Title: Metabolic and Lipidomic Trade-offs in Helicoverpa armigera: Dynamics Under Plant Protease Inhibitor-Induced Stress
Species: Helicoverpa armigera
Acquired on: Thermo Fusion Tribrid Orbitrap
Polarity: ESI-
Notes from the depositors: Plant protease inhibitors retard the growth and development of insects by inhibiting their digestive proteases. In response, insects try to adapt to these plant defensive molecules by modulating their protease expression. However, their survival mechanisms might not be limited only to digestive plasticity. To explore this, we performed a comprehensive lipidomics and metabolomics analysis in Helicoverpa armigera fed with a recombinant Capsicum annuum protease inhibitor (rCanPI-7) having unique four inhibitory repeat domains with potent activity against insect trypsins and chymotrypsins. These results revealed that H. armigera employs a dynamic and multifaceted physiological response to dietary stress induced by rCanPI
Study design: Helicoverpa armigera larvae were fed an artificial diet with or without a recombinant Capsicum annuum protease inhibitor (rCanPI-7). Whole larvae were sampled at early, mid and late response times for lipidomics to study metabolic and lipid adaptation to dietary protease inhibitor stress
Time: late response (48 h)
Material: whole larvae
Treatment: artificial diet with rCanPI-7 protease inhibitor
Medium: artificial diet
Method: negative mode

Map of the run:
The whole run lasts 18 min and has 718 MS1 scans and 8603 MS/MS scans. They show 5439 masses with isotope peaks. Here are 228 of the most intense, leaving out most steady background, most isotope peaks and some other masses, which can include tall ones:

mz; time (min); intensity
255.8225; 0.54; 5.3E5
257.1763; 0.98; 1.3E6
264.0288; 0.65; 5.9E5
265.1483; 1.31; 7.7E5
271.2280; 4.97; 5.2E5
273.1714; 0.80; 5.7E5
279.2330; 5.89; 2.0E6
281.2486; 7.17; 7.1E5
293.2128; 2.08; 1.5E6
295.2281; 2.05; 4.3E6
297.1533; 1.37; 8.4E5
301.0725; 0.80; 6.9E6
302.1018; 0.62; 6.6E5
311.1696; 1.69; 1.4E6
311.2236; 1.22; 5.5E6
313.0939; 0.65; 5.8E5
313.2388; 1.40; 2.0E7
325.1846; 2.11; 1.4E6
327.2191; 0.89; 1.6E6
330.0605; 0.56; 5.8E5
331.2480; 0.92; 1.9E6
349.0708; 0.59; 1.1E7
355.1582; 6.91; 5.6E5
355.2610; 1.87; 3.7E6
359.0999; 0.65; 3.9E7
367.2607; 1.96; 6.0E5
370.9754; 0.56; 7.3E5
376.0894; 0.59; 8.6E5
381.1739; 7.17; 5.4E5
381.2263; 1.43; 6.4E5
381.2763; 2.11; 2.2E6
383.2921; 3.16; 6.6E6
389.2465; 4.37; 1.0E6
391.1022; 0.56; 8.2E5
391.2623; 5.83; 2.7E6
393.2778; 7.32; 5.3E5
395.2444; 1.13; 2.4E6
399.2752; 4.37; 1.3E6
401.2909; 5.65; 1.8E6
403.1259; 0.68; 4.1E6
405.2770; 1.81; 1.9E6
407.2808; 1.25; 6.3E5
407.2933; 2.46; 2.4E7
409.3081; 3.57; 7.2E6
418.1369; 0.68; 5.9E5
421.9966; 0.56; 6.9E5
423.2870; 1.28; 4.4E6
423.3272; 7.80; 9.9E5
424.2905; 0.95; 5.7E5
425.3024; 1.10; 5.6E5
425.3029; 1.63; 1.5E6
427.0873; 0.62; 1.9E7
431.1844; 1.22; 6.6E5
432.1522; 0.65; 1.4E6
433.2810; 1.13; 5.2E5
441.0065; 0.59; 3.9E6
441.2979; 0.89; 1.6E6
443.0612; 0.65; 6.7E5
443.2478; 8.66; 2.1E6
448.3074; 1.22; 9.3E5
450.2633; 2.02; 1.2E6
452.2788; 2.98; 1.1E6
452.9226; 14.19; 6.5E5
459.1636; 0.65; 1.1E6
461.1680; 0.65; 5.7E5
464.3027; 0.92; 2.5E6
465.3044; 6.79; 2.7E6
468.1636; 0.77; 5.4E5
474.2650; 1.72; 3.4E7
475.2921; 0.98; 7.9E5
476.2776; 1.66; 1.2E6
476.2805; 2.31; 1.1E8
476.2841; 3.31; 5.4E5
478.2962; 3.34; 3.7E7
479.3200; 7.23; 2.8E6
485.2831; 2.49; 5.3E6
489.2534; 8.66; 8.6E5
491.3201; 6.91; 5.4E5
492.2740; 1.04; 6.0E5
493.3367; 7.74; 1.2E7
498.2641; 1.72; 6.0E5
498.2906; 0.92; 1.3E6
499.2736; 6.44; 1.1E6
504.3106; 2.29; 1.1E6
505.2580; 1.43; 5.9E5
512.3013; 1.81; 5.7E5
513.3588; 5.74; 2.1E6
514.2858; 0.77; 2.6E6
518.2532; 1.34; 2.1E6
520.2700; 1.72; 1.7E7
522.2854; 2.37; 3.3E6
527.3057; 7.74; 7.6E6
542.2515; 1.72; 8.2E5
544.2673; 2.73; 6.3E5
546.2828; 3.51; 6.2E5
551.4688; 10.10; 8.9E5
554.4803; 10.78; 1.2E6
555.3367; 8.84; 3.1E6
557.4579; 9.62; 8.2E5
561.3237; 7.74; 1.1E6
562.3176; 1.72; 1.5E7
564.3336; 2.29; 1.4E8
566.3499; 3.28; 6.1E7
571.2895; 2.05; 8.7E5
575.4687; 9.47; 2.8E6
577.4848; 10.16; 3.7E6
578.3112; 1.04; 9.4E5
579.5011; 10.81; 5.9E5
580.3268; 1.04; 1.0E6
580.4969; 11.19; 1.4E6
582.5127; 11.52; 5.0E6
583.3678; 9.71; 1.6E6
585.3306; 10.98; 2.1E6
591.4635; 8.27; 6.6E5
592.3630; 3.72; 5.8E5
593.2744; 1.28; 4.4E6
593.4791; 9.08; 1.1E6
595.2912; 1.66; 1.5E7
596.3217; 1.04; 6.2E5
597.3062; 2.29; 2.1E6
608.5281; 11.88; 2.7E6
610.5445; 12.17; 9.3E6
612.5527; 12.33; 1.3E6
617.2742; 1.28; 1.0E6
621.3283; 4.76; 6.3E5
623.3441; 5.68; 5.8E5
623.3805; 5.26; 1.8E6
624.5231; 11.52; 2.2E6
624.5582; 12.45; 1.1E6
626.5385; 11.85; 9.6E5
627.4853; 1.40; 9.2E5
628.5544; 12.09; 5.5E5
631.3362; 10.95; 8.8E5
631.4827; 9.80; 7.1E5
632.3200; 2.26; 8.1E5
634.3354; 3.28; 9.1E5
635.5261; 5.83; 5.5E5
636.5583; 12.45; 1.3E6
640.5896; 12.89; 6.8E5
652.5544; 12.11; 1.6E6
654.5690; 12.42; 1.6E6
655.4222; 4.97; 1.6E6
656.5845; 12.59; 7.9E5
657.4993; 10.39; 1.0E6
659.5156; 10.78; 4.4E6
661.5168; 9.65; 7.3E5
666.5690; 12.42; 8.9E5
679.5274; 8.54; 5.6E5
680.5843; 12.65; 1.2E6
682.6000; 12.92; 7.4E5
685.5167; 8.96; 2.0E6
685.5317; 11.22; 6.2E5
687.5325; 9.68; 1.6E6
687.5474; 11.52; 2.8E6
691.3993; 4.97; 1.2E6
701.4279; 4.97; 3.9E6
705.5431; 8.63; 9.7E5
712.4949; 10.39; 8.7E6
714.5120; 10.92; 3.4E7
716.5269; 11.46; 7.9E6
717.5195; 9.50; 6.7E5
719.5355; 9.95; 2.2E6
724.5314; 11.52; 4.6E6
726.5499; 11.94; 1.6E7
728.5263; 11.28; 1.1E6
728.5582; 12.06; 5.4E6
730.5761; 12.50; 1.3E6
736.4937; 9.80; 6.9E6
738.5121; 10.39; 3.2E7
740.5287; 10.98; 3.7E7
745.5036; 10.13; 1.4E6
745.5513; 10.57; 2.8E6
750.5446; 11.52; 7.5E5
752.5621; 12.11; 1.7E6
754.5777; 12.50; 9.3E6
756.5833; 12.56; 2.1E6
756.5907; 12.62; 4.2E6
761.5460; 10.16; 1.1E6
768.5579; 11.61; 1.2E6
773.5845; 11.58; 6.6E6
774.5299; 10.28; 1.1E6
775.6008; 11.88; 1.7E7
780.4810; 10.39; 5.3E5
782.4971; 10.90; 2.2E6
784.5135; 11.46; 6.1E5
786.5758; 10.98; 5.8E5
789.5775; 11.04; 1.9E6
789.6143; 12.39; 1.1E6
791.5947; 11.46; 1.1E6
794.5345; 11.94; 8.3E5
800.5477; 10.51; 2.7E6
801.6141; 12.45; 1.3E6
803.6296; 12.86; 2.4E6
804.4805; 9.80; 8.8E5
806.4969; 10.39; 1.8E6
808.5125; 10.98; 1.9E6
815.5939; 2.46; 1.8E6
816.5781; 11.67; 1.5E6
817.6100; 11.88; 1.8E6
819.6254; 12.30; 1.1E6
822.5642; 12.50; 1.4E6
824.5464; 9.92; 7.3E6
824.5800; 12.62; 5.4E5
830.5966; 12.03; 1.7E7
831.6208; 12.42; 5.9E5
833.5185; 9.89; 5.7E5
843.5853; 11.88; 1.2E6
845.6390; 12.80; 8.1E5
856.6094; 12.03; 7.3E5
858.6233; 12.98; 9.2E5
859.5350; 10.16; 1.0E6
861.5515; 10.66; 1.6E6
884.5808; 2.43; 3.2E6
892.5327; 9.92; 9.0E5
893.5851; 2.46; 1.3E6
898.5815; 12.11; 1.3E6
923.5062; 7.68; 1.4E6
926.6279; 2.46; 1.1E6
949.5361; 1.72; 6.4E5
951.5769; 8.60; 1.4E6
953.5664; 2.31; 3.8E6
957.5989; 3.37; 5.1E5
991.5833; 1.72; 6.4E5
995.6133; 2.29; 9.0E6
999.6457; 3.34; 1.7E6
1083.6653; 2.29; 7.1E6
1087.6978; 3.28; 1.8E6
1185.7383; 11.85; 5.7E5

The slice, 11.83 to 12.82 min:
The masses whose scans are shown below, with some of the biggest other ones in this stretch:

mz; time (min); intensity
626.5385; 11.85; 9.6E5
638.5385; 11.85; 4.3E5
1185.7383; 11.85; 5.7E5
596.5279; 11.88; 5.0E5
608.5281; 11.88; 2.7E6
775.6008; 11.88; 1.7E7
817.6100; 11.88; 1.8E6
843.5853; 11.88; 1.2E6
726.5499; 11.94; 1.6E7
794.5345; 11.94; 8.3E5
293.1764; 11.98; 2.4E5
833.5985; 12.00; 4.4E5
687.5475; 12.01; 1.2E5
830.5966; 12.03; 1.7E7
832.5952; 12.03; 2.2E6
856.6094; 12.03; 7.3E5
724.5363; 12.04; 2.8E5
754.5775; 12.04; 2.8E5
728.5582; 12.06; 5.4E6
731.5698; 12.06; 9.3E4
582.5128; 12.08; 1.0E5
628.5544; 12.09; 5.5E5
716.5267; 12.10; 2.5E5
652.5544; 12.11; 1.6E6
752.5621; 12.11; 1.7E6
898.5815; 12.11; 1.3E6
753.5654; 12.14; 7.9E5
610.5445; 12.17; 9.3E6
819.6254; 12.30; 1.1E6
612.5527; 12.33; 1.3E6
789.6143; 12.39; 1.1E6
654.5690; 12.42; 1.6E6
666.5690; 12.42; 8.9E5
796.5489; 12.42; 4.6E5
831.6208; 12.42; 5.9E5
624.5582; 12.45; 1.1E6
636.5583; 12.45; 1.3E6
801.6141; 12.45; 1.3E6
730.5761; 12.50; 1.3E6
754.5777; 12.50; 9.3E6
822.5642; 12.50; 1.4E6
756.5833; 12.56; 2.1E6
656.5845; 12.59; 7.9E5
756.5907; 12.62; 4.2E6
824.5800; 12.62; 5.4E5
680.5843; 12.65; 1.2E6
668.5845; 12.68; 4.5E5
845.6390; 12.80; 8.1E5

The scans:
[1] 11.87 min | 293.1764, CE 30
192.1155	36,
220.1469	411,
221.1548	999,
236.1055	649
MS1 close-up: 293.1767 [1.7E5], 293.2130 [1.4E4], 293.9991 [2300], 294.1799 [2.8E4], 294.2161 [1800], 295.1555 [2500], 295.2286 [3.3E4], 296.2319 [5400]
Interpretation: C17H25O4-; most likely C17H26O4 as [M-H]-. No structure assigned.
Ranked candidates for C17H26O4 [M-H]-:
  CC(C)(C)C1=CC(O)(CCC(=O)O)C=C(C(C)(C)C)C1=O (0.36)
  CCOC(=O)C1=CC(O)(C(C)(C)C)C(=O)C(C(C)(C)C)=C1 (0.04)
  (3,5-ditert-butyl-4-hydroxyphenyl) 3-hydroxypropanoate, CC(C)(C)c1cc(OC(=O)CCO)cc(C(C)(C)C)c1O (0.04)
  something else (0.56)
Peak formulas, by exact mass:
  220.1469 C14H20O2-•
  221.1548 C14H21O2- (C3H4O2 lost)
  236.1055 C13H16O4-•

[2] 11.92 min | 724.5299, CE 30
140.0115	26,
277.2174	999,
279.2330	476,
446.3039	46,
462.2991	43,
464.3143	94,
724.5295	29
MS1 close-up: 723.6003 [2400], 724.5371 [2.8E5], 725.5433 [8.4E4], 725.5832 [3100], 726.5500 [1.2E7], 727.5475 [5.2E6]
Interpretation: Lipid PE O-36:4 (C41H76NO7P, [M-H]-); chains and positions are not fixed.
Peak formulas, by exact mass:
  277.2174 C18H29O2-
  279.2330 C18H31O2-
  446.3039 C23H45NO5P-
  462.2991 C23H45NO6P-
  464.3143 C23H47NO6P-
  724.5295 C41H75NO7P- precursor

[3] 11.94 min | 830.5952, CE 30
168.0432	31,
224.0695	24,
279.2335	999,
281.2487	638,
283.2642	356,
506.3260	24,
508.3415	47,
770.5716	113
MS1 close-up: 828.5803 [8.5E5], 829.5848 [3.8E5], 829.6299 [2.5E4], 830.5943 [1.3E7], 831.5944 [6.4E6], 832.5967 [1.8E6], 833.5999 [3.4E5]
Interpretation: phosphatidylcholine; PC 36:2; C44H84NO8P; [M+HCOO]-.
Peak formulas, by exact mass:
  279.2335 C18H31O2-
  281.2487 C18H33O2-
  283.2642 C18H35O2-
  508.3415 C25H51NO7P-
  770.5716 C43H81NO8P- (C2H4O2 lost)

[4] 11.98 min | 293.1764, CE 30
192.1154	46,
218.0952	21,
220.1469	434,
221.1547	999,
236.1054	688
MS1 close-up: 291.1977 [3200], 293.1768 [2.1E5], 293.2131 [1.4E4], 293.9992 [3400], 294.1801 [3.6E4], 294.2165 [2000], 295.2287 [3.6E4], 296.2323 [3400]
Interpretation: C17H25O4-; most likely C17H26O4 as [M-H]-. No structure assigned.
Ranked candidates for C17H26O4 [M-H]-:
  CC(C)(C)C1=CC(O)(CCC(=O)O)C=C(C(C)(C)C)C1=O (0.36)
  CCOC(=O)C1=CC(O)(C(C)(C)C)C(=O)C(C(C)(C)C)=C1 (0.04)
  (3,5-ditert-butyl-4-hydroxyphenyl) 3-hydroxypropanoate, CC(C)(C)c1cc(OC(=O)CCO)cc(C(C)(C)C)c1O (0.04)
  something else (0.56)
Peak formulas, by exact mass:
  220.1469 C14H20O2-•
  221.1547 C14H21O2- (C3H4O2 lost)
  236.1054 C13H16O4-•

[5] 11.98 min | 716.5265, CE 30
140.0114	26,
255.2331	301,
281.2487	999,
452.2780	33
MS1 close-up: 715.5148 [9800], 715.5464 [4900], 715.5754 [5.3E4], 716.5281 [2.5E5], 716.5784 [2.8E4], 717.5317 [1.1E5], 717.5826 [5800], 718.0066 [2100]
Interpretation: PE 16:0_18:1, C39H76NO8P, [M-H]-; phosphatidylethanolamine by its class-specific fragments.
Peak formulas, by exact mass:
  255.2331 C16H31O2-
  281.2487 C18H33O2-

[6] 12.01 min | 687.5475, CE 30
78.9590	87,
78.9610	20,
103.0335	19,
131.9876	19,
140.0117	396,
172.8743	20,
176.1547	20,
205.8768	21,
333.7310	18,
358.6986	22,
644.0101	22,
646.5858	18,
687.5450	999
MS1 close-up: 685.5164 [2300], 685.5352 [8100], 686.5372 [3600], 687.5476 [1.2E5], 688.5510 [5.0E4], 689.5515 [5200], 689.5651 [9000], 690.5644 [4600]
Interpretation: C38H76N2O6P-; most likely C38H77N2O6P as [M-H]-. No structure assigned. Likely class: Organic phosphoric acids and derivatives.
Peak formulas, by exact mass:
  78.9590 O3P-
  140.0117 C2H7NO4P-
  687.5450 C38H76N2O6P- precursor

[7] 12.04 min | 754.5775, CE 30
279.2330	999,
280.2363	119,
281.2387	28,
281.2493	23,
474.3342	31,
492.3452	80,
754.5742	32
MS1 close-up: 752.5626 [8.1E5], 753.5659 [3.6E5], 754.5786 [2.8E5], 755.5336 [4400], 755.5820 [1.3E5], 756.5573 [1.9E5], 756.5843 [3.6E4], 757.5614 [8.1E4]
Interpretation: Lipid PE O-38:3 (C43H82NO7P, [M-H]-); chains and positions are not fixed.
Peak formulas, by exact mass:
  279.2330 C18H31O2-
  492.3452 C25H51NO6P-
  754.5742 C43H81NO7P- precursor

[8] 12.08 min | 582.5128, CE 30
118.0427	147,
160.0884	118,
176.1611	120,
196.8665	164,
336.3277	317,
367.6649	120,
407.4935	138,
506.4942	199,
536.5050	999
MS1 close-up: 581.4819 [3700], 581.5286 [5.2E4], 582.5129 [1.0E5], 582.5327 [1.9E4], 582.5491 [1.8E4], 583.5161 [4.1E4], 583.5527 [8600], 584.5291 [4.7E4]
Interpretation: Ion formula C35H68NO5-; adduct and structure open. Likely class: Sphingolipids.
Peak formulas, by exact mass:
  118.0427 C8H6O-•
  160.0884 C11H12O-•
  336.3277 C22H42NO-
  506.4942 C33H64NO2- (C2H4O3 lost)
  536.5050 C34H66NO3- (CH2O2 lost)

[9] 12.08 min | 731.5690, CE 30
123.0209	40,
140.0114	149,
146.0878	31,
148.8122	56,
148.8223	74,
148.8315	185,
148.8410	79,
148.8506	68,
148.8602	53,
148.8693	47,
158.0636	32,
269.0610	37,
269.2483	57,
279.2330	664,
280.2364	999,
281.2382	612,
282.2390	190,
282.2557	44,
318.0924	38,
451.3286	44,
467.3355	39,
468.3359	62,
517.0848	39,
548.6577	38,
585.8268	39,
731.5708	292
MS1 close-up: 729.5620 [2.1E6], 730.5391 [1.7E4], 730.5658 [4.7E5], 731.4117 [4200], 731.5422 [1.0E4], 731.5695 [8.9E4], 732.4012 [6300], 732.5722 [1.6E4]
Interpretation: Ion formula probably C40H80N2O7P-. This scan alone may not settle the call.
Peak formulas, by exact mass:
  140.0114 C2H7NO4P-
  269.2483 C17H33O2-
  279.2330 C18H31O2-
  451.3286 C22H48N2O5P-
  731.5708 C40H80N2O7P- precursor

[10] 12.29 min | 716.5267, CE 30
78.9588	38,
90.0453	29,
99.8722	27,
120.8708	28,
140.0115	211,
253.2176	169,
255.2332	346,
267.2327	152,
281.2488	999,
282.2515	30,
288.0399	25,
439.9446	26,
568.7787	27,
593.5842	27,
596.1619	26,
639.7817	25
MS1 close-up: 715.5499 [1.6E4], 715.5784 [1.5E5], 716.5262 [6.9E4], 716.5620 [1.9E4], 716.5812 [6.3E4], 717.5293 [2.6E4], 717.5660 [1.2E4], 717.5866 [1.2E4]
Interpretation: A weak lead: PE 34:1, C39H76NO8P, [M-H]-. The spectrum may be mixed.
Peak formulas, by exact mass:
  140.0115 C2H7NO4P-
  253.2176 C16H29O2-
  255.2332 C16H31O2-
  267.2327 C17H31O2-
  281.2488 C18H33O2-

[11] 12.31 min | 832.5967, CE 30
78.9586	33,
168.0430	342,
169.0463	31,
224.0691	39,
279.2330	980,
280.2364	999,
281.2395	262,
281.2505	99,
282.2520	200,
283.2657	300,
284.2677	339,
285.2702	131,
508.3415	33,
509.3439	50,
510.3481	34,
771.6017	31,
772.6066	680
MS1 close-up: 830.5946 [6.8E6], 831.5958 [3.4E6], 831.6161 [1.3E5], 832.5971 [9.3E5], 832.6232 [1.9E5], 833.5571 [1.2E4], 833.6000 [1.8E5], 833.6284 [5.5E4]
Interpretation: Ion formula probably C45H85NO10P-. What was isolated is the M+2 isotope of that ion.

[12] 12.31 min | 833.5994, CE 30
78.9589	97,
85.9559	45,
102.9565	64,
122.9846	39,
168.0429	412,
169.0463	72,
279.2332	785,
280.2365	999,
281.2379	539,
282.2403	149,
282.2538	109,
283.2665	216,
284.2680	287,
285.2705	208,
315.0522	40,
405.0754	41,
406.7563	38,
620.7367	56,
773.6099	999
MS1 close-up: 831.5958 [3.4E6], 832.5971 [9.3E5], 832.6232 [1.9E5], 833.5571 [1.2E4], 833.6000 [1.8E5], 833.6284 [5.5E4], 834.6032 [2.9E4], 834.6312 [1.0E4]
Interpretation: Ion formula probably C44H86N2O10P-. Another ion of the same compound would help confirm this.

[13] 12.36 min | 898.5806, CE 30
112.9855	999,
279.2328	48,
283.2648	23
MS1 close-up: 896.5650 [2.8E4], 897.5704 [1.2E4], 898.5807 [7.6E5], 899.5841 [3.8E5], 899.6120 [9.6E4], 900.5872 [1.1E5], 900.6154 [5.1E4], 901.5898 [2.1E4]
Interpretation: This mass peaks at the same time as that of scan 3, and the two masses fit one molecule, C44H84NO8P, as [M+HCOO]- there and [M+HCOO+HCOONa]- here. So this ion is probably C46H86NNaO12P-.
Peak formulas, by exact mass:
  112.9855 C2H2NaO4-
  279.2328 C18H31O2-

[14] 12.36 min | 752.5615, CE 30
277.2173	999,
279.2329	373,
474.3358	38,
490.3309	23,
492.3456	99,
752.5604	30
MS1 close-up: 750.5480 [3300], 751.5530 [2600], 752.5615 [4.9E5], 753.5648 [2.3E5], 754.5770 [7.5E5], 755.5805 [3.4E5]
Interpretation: A weak lead: PE O-38:4, C43H80NO7P, [M-H]-.
Peak formulas, by exact mass:
  277.2173 C18H29O2-
  279.2329 C18H31O2-
  492.3456 C25H51NO6P-
  752.5604 C43H79NO7P- precursor

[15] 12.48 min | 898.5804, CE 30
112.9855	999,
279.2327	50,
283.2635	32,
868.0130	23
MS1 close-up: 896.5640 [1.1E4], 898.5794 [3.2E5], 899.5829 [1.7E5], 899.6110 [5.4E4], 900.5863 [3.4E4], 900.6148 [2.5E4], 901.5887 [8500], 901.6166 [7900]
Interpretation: This mass peaks at the same time as that of scan 3, and together they fit one molecule, C44H84NO8P, as [M+HCOO]- there and [M+HCOO+HCOONa]- here. So this ion is probably C46H86NNaO12P-.
Peak formulas, by exact mass:
  112.9855 C2H2NaO4-
  279.2327 C18H31O2-

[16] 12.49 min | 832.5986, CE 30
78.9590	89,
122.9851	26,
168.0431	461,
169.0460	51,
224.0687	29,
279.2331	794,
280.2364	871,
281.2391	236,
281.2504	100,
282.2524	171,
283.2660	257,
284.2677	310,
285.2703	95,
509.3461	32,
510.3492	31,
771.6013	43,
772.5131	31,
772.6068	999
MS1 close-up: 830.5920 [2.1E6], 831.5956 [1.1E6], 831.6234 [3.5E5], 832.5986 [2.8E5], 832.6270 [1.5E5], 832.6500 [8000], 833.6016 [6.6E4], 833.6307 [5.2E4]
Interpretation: Ion formula C45H85NO10P-; adduct and structure open. What was isolated is the M+2 isotope of that ion.

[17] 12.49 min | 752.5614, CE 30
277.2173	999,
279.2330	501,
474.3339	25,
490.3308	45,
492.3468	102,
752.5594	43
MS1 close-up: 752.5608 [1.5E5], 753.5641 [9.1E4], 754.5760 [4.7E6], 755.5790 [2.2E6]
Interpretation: A weak lead: PE O-38:4, C43H80NO7P, [M-H]-.
Peak formulas, by exact mass:
  277.2173 C18H29O2-
  279.2330 C18H31O2-
  490.3308 C25H49NO6P-
  492.3468 C25H51NO6P-
  752.5594 C43H79NO7P- precursor

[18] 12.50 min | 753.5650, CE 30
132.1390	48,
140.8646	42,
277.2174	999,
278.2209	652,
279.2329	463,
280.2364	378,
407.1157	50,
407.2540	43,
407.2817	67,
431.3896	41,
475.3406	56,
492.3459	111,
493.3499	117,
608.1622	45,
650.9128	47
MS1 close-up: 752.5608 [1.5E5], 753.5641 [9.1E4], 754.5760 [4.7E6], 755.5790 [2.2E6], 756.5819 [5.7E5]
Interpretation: A weak lead: PE O-38:4, C43H80NO7P, [M-H]-. What was isolated is the M+1 isotope of that ion.

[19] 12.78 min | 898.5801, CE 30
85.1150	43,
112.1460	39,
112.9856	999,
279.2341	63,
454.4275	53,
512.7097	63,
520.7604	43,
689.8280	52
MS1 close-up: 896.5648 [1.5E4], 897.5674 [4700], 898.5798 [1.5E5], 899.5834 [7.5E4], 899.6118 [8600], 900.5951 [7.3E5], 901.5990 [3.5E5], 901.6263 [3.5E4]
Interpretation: This mass peaks at the same time as that of scan 3, and the two masses fit one molecule, C44H84NO8P, as [M+HCOO]- there and [M+HCOO+HCOONa]- here. The ion is then C46H86NNaO12P-.
Peak formulas, by exact mass:
  112.9856 C2H2NaO4-
  279.2341 C18H31O2-
  454.4275 C28H56NO3-

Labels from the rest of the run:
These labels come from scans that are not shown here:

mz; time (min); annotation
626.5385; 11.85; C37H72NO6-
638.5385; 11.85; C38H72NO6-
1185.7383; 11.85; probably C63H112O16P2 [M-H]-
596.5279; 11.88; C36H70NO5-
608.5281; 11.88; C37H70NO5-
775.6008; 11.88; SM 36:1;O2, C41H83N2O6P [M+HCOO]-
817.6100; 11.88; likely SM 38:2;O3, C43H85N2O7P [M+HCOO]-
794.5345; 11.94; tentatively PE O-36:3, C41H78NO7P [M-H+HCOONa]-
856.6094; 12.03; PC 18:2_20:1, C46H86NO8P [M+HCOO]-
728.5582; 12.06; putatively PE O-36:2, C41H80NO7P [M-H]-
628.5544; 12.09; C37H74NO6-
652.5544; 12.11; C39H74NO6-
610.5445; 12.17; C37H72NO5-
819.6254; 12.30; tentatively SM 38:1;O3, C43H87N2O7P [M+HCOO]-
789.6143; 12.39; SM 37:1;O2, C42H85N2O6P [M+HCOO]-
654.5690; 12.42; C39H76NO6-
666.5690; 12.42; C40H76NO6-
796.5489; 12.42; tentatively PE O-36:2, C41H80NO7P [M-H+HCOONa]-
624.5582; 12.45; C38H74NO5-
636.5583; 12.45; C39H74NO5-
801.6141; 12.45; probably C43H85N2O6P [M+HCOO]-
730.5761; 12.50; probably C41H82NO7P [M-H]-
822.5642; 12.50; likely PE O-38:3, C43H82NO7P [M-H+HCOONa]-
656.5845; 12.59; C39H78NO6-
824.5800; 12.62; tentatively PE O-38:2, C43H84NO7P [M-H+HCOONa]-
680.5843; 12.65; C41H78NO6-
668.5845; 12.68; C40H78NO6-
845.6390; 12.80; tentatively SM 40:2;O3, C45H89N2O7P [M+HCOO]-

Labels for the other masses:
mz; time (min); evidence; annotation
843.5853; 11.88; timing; probably [M+HCOO+HCOONa]- of the molecule that gives 775.6008 (SM 36:1;O2)
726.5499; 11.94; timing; probably [M-H]- of the molecule that gives 794.5345 (tentatively PE O-36:3)
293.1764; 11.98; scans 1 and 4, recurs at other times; probably C17H26O4 [M-H]- (perhaps background, or a peak's tail)
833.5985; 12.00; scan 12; tentatively C44H86N2O10P-
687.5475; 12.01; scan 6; probably C38H77N2O6P [M-H]-
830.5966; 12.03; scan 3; PC 36:2, C44H84NO8P [M+HCOO]-
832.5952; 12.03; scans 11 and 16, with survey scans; probably an isotope peak of 830.5966
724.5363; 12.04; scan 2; PE O-36:4, C41H76NO7P [M-H]-
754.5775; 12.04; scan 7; PE O-38:3, C43H82NO7P [M-H]-
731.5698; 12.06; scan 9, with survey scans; probably an isotope peak of 728.5582, and not the ion that its scan alone suggests
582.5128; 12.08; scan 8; C35H68NO5-
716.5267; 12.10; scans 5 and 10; PE 16:0_18:1, C39H76NO8P [M-H]-
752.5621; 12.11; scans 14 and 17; tentatively PE O-38:4, C43H80NO7P [M-H]-
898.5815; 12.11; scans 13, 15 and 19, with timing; probably [M+HCOO+HCOONa]- of the molecule that gives 830.5966 (PC 36:2)
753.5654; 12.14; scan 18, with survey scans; probably an isotope peak of 752.5621
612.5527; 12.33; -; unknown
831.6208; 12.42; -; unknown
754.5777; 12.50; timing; probably [M-H]- of the molecule that gives 822.5642 (likely PE O-38:3)
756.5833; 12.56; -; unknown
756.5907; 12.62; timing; probably [M-H]- of the molecule that gives 824.5800 (tentatively PE O-38:2)

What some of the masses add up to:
- At 11.88 min, 2 masses probably come from one molecule, SM 36:1;O2 (C41H83N2O6P): 775.6008 [M+HCOO]- and 843.5853 [M+HCOO+HCOONa]-.
- At 11.94 min, 2 masses probably come from one molecule, tentatively PE O-36:3 (C41H78NO7P): 794.5345 [M-H+HCOONa]- and 726.5499 [M-H]-.
- At 12.03 min, 2 masses probably come from one molecule, PC 36:2 (C44H84NO8P): 830.5966 [M+HCOO]- and 898.5815 [M+HCOO+HCOONa]-.
- At 12.50 min, 2 masses probably come from one molecule, likely PE O-38:3 (C43H82NO7P): 822.5642 [M-H+HCOONa]- and 754.5777 [M-H]-.
- At 12.62 min, 2 masses probably come from one molecule, tentatively PE O-38:2 (C43H84NO7P): 824.5800 [M-H+HCOONa]- and 756.5907 [M-H]-.